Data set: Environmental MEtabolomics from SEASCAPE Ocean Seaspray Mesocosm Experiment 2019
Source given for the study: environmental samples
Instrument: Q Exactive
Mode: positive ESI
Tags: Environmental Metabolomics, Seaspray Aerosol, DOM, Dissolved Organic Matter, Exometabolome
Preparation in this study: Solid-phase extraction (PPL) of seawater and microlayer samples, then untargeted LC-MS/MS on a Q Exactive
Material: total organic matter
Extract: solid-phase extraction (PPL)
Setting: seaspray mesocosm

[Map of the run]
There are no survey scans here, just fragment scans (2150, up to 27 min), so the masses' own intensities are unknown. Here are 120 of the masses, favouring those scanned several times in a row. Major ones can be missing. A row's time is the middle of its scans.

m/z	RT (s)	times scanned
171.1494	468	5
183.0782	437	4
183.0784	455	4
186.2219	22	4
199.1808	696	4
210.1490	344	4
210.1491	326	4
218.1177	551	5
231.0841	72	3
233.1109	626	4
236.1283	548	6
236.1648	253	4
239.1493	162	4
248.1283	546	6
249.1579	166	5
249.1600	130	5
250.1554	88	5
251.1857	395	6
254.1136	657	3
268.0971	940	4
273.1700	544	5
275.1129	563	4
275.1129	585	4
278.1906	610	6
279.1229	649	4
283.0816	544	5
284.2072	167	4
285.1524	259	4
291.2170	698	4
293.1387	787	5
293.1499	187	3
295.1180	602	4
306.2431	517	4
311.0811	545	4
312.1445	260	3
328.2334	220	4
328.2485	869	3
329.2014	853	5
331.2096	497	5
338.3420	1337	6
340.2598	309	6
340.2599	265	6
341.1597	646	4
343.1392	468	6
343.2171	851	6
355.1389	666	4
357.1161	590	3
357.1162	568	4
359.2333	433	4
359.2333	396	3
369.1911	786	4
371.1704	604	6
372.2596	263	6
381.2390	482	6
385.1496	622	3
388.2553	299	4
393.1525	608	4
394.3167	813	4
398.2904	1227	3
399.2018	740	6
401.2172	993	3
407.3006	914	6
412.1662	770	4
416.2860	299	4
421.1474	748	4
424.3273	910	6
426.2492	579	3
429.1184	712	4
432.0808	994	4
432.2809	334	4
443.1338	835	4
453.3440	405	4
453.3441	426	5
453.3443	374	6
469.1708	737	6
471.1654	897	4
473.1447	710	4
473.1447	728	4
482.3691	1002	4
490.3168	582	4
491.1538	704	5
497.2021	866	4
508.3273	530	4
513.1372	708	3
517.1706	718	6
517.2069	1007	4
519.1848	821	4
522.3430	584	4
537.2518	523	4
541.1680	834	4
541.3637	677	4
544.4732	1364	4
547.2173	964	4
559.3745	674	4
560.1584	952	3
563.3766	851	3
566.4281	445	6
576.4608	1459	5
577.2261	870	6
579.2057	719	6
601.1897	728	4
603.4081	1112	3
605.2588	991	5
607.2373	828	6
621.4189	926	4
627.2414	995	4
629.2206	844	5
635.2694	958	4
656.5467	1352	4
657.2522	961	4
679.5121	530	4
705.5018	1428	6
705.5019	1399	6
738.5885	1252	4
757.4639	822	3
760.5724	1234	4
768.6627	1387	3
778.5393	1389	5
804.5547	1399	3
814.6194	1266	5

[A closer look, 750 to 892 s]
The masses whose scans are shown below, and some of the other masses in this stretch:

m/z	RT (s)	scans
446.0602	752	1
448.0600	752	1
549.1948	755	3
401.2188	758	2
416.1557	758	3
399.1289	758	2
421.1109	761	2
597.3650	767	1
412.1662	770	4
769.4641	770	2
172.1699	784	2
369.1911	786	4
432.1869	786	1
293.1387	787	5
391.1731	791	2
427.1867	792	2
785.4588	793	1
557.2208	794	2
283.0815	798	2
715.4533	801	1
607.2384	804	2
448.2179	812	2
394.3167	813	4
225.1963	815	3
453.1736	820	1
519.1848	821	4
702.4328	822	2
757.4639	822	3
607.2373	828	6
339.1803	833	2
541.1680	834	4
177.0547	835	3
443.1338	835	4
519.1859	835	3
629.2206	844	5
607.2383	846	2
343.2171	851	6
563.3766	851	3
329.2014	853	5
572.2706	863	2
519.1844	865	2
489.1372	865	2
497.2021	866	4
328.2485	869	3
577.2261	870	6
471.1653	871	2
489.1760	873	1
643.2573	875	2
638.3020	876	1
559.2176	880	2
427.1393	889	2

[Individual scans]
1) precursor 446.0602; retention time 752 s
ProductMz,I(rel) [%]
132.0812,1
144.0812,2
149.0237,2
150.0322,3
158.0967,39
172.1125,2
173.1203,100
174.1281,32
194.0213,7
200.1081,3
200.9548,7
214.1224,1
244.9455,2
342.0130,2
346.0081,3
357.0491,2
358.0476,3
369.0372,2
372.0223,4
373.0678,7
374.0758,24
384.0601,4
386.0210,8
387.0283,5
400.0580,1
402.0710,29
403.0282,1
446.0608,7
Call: Losses from the precursor: CO2 to 402.0710. Low-mass fragments fit 174.1281 C12H16N+, 158.0967 C11H12N+. Tentative formulas, best first: C16H17ClN3O10+, score 0.32; C21H21BrNO5+, score 0.11.

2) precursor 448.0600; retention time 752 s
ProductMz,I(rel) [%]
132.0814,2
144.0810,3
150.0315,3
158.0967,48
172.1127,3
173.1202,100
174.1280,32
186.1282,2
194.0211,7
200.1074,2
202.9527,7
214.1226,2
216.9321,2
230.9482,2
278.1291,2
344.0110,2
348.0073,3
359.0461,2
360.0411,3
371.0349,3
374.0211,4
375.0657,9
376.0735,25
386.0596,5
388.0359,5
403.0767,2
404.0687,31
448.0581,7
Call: Low-mass fragments fit 174.1280 C12H16N+, 158.0967 C11H12N+.

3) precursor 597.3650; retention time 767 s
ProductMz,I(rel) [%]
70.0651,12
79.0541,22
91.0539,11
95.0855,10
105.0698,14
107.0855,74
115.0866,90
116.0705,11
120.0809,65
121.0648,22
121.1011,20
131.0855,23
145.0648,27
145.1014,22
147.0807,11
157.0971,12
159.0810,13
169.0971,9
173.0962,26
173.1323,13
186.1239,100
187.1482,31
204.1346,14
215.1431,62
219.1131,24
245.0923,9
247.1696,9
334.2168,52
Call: Tentative composition C33H49N4O6+.
Peak assignments: 70.0651 C4H8N+; 79.0541 C6H7+; 91.0539 C7H7+; 95.0855 C7H11+; 105.0698 C8H9+; 107.0855 C8H11+; 115.0866 C5H11N2O+; 116.0705 C5H10NO2+; 120.0809 C8H10N+; 121.0648 C8H9O+; 121.1011 C9H13+; 131.0855 C10H11+; 145.0648 C10H9O+; 145.1014 C11H13+; 147.0807 C10H11O+; 157.0971 C7H13N2O2+; 159.0810 C11H11O+; 169.0971 C8H13N2O2+; 173.0962 C12H13O+; 173.1323 C13H17+; 186.1239 C8H16N3O2+; 187.1482 C14H19+; 204.1346 C8H18N3O3+; 215.1431 C15H19O+; 219.1131 C12H15N2O2+; 245.0923 C13H13N2O3+; 247.1696 C16H23O2+; 334.2168 C23H28NO+

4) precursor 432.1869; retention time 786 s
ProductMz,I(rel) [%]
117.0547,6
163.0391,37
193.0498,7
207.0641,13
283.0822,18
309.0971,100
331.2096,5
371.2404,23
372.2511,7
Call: Ion C19H30NO10+, likely [M+NH4]+ of C19H26O10; structure open.

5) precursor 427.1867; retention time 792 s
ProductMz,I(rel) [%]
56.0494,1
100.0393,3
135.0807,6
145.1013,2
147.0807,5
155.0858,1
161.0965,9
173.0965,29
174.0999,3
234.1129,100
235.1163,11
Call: [M+H]+ of C23H26N2O6, probably CC(C)(c1ccc(OCC2CNC(=O)O2)cc1)c1ccc(OCC2CNC(=O)O2)cc1. Class: Benzene and substituted derivatives.
Peak assignments: 135.0807 C9H11O+; 147.0807 C10H11O+; 161.0965 C11H13O+; 173.0965 C12H13O+; 234.1129 C13H16NO3+ (loss of C10H11NO3)
Ranked candidates for C23H26N2O6 [M+H]+: CC(C)(c1ccc(OCC2CNC(=O)O2)cc1)c1ccc(OCC2CNC(=O)O2)cc1: 0.72; something else: 0.28

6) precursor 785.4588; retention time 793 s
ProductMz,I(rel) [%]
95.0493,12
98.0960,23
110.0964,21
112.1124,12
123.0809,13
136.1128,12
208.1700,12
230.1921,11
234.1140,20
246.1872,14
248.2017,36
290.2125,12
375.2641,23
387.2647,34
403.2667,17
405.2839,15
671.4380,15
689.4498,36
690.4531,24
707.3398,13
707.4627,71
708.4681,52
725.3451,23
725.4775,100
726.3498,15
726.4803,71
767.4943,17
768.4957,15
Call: Low-mass fragments fit 123.0809 C8H11O+, 112.1124 C7H14N+, 110.0964 C7H12N+, 98.0960 C6H12N+, 95.0493 C6H7O+.

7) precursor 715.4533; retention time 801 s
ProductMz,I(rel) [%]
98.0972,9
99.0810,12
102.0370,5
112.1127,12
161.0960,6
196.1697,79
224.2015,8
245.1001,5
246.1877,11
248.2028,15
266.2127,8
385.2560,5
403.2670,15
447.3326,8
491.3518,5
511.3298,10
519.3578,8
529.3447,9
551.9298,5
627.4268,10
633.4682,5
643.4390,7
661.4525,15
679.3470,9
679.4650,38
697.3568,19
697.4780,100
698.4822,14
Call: Tentative composition C40H63N2O9+. A better scan would help confirm this.

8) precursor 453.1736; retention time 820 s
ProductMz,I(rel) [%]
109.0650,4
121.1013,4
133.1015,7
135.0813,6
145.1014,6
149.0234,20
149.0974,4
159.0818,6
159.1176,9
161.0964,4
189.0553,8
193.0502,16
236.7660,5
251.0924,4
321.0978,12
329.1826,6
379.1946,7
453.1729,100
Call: Low-mass fragments fit 145.1014 C11H13+, 133.1015 C10H13+, 121.1013 C9H13+, 109.0650 C7H9O+.

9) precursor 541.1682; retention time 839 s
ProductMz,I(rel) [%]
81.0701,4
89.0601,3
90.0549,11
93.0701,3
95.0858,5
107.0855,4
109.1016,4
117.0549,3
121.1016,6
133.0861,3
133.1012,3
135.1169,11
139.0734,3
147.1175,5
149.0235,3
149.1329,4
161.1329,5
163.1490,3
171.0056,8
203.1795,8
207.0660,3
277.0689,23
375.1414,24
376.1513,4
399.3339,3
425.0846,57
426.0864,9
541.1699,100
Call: Ion C26H30NaO11+, likely [M+Na]+ of C26H30O11; structure open. Class: Carboxylic acids and derivatives.
Peak assignments: 81.0701 C6H9+; 89.0601 C4H9O2+; 93.0701 C7H9+; 95.0858 C7H11+; 107.0855 C8H11+; 109.1016 C8H13+; 117.0549 C5H9O3+; 121.1016 C9H13+; 133.0861 C6H13O3+; 133.1012 C10H13+; 135.1169 C10H15+; 139.0734 C6H12NaO2+; 147.1175 C11H15+; 149.0235 C8H5O3+; 149.1329 C11H17+; 161.1329 C12H17+; 163.1490 C12H19+; 203.1795 C15H23+; 207.0660 C11H11O4+; 277.0689 C12H14NaO6+; 375.1414 C18H24NaO7+ (loss of C8H6O4); 425.0846 C20H18NaO9+ (loss of C6H12O2); 541.1699 C26H30NaO11+ (precursor)

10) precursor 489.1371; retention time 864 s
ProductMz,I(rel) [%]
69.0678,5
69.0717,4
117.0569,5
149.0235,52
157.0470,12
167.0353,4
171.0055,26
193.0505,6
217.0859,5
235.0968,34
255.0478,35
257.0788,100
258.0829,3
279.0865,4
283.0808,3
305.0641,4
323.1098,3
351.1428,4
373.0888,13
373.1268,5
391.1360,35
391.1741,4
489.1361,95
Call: Ion C22H26NaO11+, likely [M+Na]+ of C22H26O11; structure open.
Peak assignments: 149.0235 C8H5O3+; 157.0470 C5H10NaO4+; 193.0505 C10H9O4+; 217.0859 C13H13O3+; 235.0968 C13H15O4+; 255.0478 C9H12NaO7+; 257.0788 C13H14NaO4+; 305.0641 C13H14NaO7+ (loss of C9H12O4); 373.0888 C17H18NaO8+ (loss of C5H8O3); 373.1268 C18H22NaO7+ (loss of C4H4O4); 391.1360 C18H24NaO8+ (loss of C4H2O3); 489.1361 C22H26NaO11+ (precursor)

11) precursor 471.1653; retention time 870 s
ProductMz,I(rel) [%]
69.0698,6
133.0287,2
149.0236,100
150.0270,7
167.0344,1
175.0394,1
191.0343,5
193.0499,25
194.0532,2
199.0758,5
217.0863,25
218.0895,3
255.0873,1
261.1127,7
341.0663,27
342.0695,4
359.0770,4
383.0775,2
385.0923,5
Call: Tentative composition C25H27O9+. Another ion of the same compound would help confirm this.
Peak assignments: 69.0698 C5H9+; 149.0236 C8H5O3+; 191.0343 C10H7O4+; 193.0499 C10H9O4+; 199.0758 C13H11O2+; 217.0863 C13H13O3+; 261.1127 C15H17O4+; 341.0663 C18H13O7+ (loss of C7H14O2); 359.0770 C18H15O8+ (loss of C7H12O); 385.0923 C20H17O8+ (loss of C5H10O)

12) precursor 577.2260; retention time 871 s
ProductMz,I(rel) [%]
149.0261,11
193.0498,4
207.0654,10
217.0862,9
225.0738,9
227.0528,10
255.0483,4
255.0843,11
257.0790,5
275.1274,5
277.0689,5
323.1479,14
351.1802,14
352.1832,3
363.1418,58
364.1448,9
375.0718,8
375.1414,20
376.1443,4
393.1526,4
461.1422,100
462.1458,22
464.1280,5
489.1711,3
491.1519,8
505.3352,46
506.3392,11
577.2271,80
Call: Ion C27H38NaO12+, likely [M+Na]+ of C27H38O12; structure open.
Peak assignments: 193.0498 C10H9O4+; 207.0654 C11H11O4+; 217.0862 C13H13O3+; 225.0738 C9H14NaO5+; 227.0528 C8H12NaO6+; 255.0843 C10H16NaO6+; 257.0790 C13H14NaO4+; 275.1274 C16H19O4+; 277.0689 C12H14NaO6+; 351.1802 C19H27O6+; 363.1418 C17H24NaO7+; 375.1414 C18H24NaO7+; 393.1526 C18H26NaO8+ (loss of C9H12O4); 461.1422 C21H26NaO10+ (loss of C6H12O2); 491.1519 C22H28NaO11+ (loss of C5H10O); 577.2271 C27H38NaO12+ (precursor)

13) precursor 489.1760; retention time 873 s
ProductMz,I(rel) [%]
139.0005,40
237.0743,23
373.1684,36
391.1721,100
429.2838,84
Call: Ion formula C25H29O10+; adduct and structure open. A better scan would help confirm this.

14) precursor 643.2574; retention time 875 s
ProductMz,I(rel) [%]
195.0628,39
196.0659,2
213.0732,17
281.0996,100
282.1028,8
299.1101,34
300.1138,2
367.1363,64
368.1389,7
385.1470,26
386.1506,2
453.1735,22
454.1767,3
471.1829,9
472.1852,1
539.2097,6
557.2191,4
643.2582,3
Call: [M+Na]+ of C28H44O15, probably CC(O)CC(=O)OC(C)CC(=O)OC(C)CC(=O)OC(C)CC(=O)OC(C)CC(=O)OC(C)CC(=O)OC(C)CC(=O)O. Class: Carboxylic acids and derivatives.
Peak assignments: 195.0628 C8H12NaO4+; 213.0732 C8H14NaO5+; 281.0996 C12H18NaO6+; 299.1101 C12H20NaO7+; 367.1363 C16H24NaO8+; 385.1470 C16H26NaO9+; 453.1735 C20H30NaO10+ (loss of C8H14O5); 471.1829 C20H32NaO11+ (loss of C8H12O4); 539.2097 C24H36NaO12+ (loss of C4H8O3); 643.2582 C28H44NaO15+ (precursor)
Ranked candidates for C28H44O15 [M+Na]+: CC(O)CC(=O)OC(C)CC(=O)OC(C)CC(=O)OC(C)CC(=O)OC(C)CC(=O)OC(C)CC(=O)OC(C)CC(=O)O: 0.80; something else: 0.20

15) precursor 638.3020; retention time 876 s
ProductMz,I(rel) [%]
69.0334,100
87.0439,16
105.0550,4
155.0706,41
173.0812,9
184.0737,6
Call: Appears at about the same time as scan 14, and together they fit one molecule, C28H44O15, as [M+Na]+ there and [M+NH4]+ here. [M+NH4]+ of C28H44O15, probably CC(O)CC(=O)OC(C)CC(=O)OC(C)CC(=O)OC(C)CC(=O)OC(C)CC(=O)OC(C)CC(=O)OC(C)CC(=O)O. Class: Carboxylic acids and derivatives.
Peak assignments: 69.0334 C4H5O+; 87.0439 C4H7O2+; 105.0550 C4H9O3+; 155.0706 C8H11O3+; 173.0812 C8H13O4+
Ranked candidates for C28H44O15 [M+NH4]+: CC(O)CC(=O)OC(C)CC(=O)OC(C)CC(=O)OC(C)CC(=O)OC(C)CC(=O)OC(C)CC(=O)OC(C)CC(=O)O: 0.77; something else: 0.23

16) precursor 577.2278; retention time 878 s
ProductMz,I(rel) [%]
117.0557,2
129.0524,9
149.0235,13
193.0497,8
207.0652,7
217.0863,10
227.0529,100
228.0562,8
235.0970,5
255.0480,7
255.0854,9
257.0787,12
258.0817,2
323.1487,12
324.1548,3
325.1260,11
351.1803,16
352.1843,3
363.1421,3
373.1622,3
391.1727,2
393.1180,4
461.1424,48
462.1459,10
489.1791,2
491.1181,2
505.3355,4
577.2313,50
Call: Tentative composition C27H38NaO12+. A better scan would help confirm this.
Peak assignments: 129.0524 C4H10NaO3+; 149.0235 C8H5O3+; 193.0497 C10H9O4+; 207.0652 C11H11O4+; 217.0863 C13H13O3+; 227.0529 C8H12NaO6+; 235.0970 C13H15O4+; 255.0480 C9H12NaO7+; 257.0787 C13H14NaO4+; 323.1487 C17H23O6+; 325.1260 C14H22NaO7+; 351.1803 C19H27O6+; 393.1180 C19H21O9+ (loss of C8H17NaO3); 461.1424 C21H26NaO10+ (loss of C6H12O2); 577.2313 C27H38NaO12+ (precursor)

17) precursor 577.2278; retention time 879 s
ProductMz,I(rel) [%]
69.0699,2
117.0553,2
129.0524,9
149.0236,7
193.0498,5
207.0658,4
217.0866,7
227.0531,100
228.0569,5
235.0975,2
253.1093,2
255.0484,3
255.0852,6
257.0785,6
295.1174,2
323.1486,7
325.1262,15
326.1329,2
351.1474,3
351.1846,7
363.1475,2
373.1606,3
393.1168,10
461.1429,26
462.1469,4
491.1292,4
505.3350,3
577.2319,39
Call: Ion C27H38NaO12+, likely [M+Na]+ of C27H38O12; structure open. A better scan would help confirm this.
Peak assignments: 129.0524 C4H10NaO3+; 149.0236 C8H5O3+; 193.0498 C10H9O4+; 217.0866 C13H13O3+; 227.0531 C8H12NaO6+; 257.0785 C13H14NaO4+; 323.1486 C17H23O6+; 325.1262 C14H22NaO7+; 393.1168 C17H22NaO9+ (loss of C10H16O3); 461.1429 C21H26NaO10+ (loss of C6H12O2); 577.2319 C27H38NaO12+ (precursor)

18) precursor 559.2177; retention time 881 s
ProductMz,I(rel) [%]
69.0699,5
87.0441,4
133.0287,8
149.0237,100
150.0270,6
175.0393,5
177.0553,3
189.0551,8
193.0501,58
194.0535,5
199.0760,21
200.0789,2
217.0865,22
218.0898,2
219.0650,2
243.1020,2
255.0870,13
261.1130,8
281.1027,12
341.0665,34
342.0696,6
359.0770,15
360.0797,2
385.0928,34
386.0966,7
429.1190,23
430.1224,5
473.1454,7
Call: Tentative formulas, best first: C29H35O11+, score 0.87. Under C29H35O11+: fragment formulas: 473.1454 C24H25O10+, 429.1190 C22H21O9+, 385.0928 C20H17O8+, 359.0770 C18H15O8+, 341.0665 C18H13O7+, 281.1027 C14H17O6+, 261.1130 C15H17O4+, 255.0870 C12H15O6+, 217.0865 C13H13O3+, 199.0760 C13H11O2+, 193.0501 C10H9O4+, 189.0551 C11H9O3+, 175.0393 C10H7O3+, 149.0237 C8H5O3+, 133.0287 C8H5O2+, 69.0699 C5H9+.

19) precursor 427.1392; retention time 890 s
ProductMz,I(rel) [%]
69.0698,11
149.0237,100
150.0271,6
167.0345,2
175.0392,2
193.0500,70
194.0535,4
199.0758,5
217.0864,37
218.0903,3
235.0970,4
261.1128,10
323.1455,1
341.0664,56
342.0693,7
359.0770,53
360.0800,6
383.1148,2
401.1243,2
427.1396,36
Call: Ion C23H23O8+, likely [M+H]+ of C23H22O8; structure open.
Peak assignments: 69.0698 C5H9+; 149.0237 C8H5O3+; 193.0500 C10H9O4+; 199.0758 C13H11O2+; 217.0864 C13H13O3+; 235.0970 C13H15O4+ (loss of C10H8O4); 261.1128 C15H17O4+ (loss of C8H6O4); 341.0664 C18H13O7+ (loss of C5H10O); 359.0770 C18H15O8+ (loss of C5H8); 427.1396 C23H23O8+ (precursor)

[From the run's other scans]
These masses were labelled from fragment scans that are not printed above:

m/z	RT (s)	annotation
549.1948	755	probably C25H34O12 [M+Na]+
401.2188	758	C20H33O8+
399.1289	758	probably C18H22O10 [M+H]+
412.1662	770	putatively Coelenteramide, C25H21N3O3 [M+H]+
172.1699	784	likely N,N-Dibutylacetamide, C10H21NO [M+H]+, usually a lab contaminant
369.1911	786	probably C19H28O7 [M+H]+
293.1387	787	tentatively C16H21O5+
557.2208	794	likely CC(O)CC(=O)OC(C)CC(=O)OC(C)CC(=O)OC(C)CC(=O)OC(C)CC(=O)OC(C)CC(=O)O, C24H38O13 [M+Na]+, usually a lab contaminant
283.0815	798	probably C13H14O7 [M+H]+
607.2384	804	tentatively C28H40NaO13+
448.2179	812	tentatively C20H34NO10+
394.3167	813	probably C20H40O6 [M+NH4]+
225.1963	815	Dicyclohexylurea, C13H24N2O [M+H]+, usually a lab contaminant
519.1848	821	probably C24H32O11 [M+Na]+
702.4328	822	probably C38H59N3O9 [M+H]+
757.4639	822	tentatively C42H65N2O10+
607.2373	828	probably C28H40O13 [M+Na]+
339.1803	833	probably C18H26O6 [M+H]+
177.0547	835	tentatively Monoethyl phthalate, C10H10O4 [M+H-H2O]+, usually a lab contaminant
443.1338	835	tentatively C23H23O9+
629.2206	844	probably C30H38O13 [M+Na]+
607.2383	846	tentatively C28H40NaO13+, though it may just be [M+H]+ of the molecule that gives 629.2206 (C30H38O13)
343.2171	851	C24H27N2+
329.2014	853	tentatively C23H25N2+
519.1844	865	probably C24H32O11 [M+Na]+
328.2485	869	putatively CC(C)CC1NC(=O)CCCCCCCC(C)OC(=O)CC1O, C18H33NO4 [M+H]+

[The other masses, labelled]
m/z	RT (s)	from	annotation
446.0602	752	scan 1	unlabelled
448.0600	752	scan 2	unlabelled
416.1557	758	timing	probably [M+NH4]+ of the molecule that gives 399.1289 (C18H22O10)
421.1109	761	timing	probably [M+Na]+ of the molecule that gives 399.1289 (C18H22O10)
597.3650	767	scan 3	tentatively C33H49N4O6+
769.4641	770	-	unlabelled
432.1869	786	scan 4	probably C19H26O10 [M+NH4]+
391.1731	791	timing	probably [M+Na]+ of the molecule that gives 369.1911 (C19H28O7)
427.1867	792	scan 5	likely CC(C)(c1ccc(OCC2CNC(=O)O2)cc1)c1ccc(OCC2CNC(=O)O2)cc1, C23H26N2O6 [M+H]+, usually a lab contaminant
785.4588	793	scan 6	unlabelled
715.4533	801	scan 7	tentatively C40H63N2O9+
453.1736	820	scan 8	unlabelled
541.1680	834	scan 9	probably C26H30O11 [M+Na]+
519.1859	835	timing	probably [M+H]+ of the molecule that gives 541.1680 (C26H30O11)
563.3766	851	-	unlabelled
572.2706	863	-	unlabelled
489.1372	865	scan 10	probably C22H26O11 [M+Na]+
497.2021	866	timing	probably [M+H]+ of the molecule that gives 519.1844 (C24H32O11)
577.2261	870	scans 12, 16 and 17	probably C27H38O12 [M+Na]+
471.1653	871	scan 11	tentatively C25H27O9+
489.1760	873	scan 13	probably C25H29O10+
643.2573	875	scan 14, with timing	probably [M+Na]+ of the molecule that gives 638.3020 (C28H44O15), usually a lab contaminant
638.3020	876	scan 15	likely CC(O)CC(=O)OC(C)CC(=O)OC(C)CC(=O)OC(C)CC(=O)OC(C)CC(=O)OC(C)CC(=O)OC(C)CC(=O)O, C28H44O15 [M+NH4]+, usually a lab contaminant
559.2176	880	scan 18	unlabelled
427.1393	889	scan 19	probably C23H22O8 [M+H]+

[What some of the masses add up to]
- At 758 s, 3 masses probably come from one molecule, C18H22O10: 399.1289 [M+H]+, 421.1109 [M+Na]+ and 416.1557 [M+NH4]+.
- At 786 s, 2 masses probably come from one molecule, C19H28O7: 369.1911 [M+H]+ and 391.1731 [M+Na]+.
- At 834 s, 2 masses probably come from one molecule, C26H30O11: 541.1680 [M+Na]+ and 519.1859 [M+H]+.
- At 865 s, 2 masses probably come from one molecule, C24H32O11: 519.1844 [M+Na]+ and 497.2021 [M+H]+.
- At 876 s, 2 masses probably come from one molecule, likely CC(O)CC(=O)OC(C)CC(=O)OC(C)CC(=O)OC(C)CC(=O)OC(C)CC(=O)OC(C)CC(=O)OC(C)CC(=O)O (C28H44O15), usually a lab contaminant: 638.3020 [M+NH4]+ and 643.2573 [M+Na]+.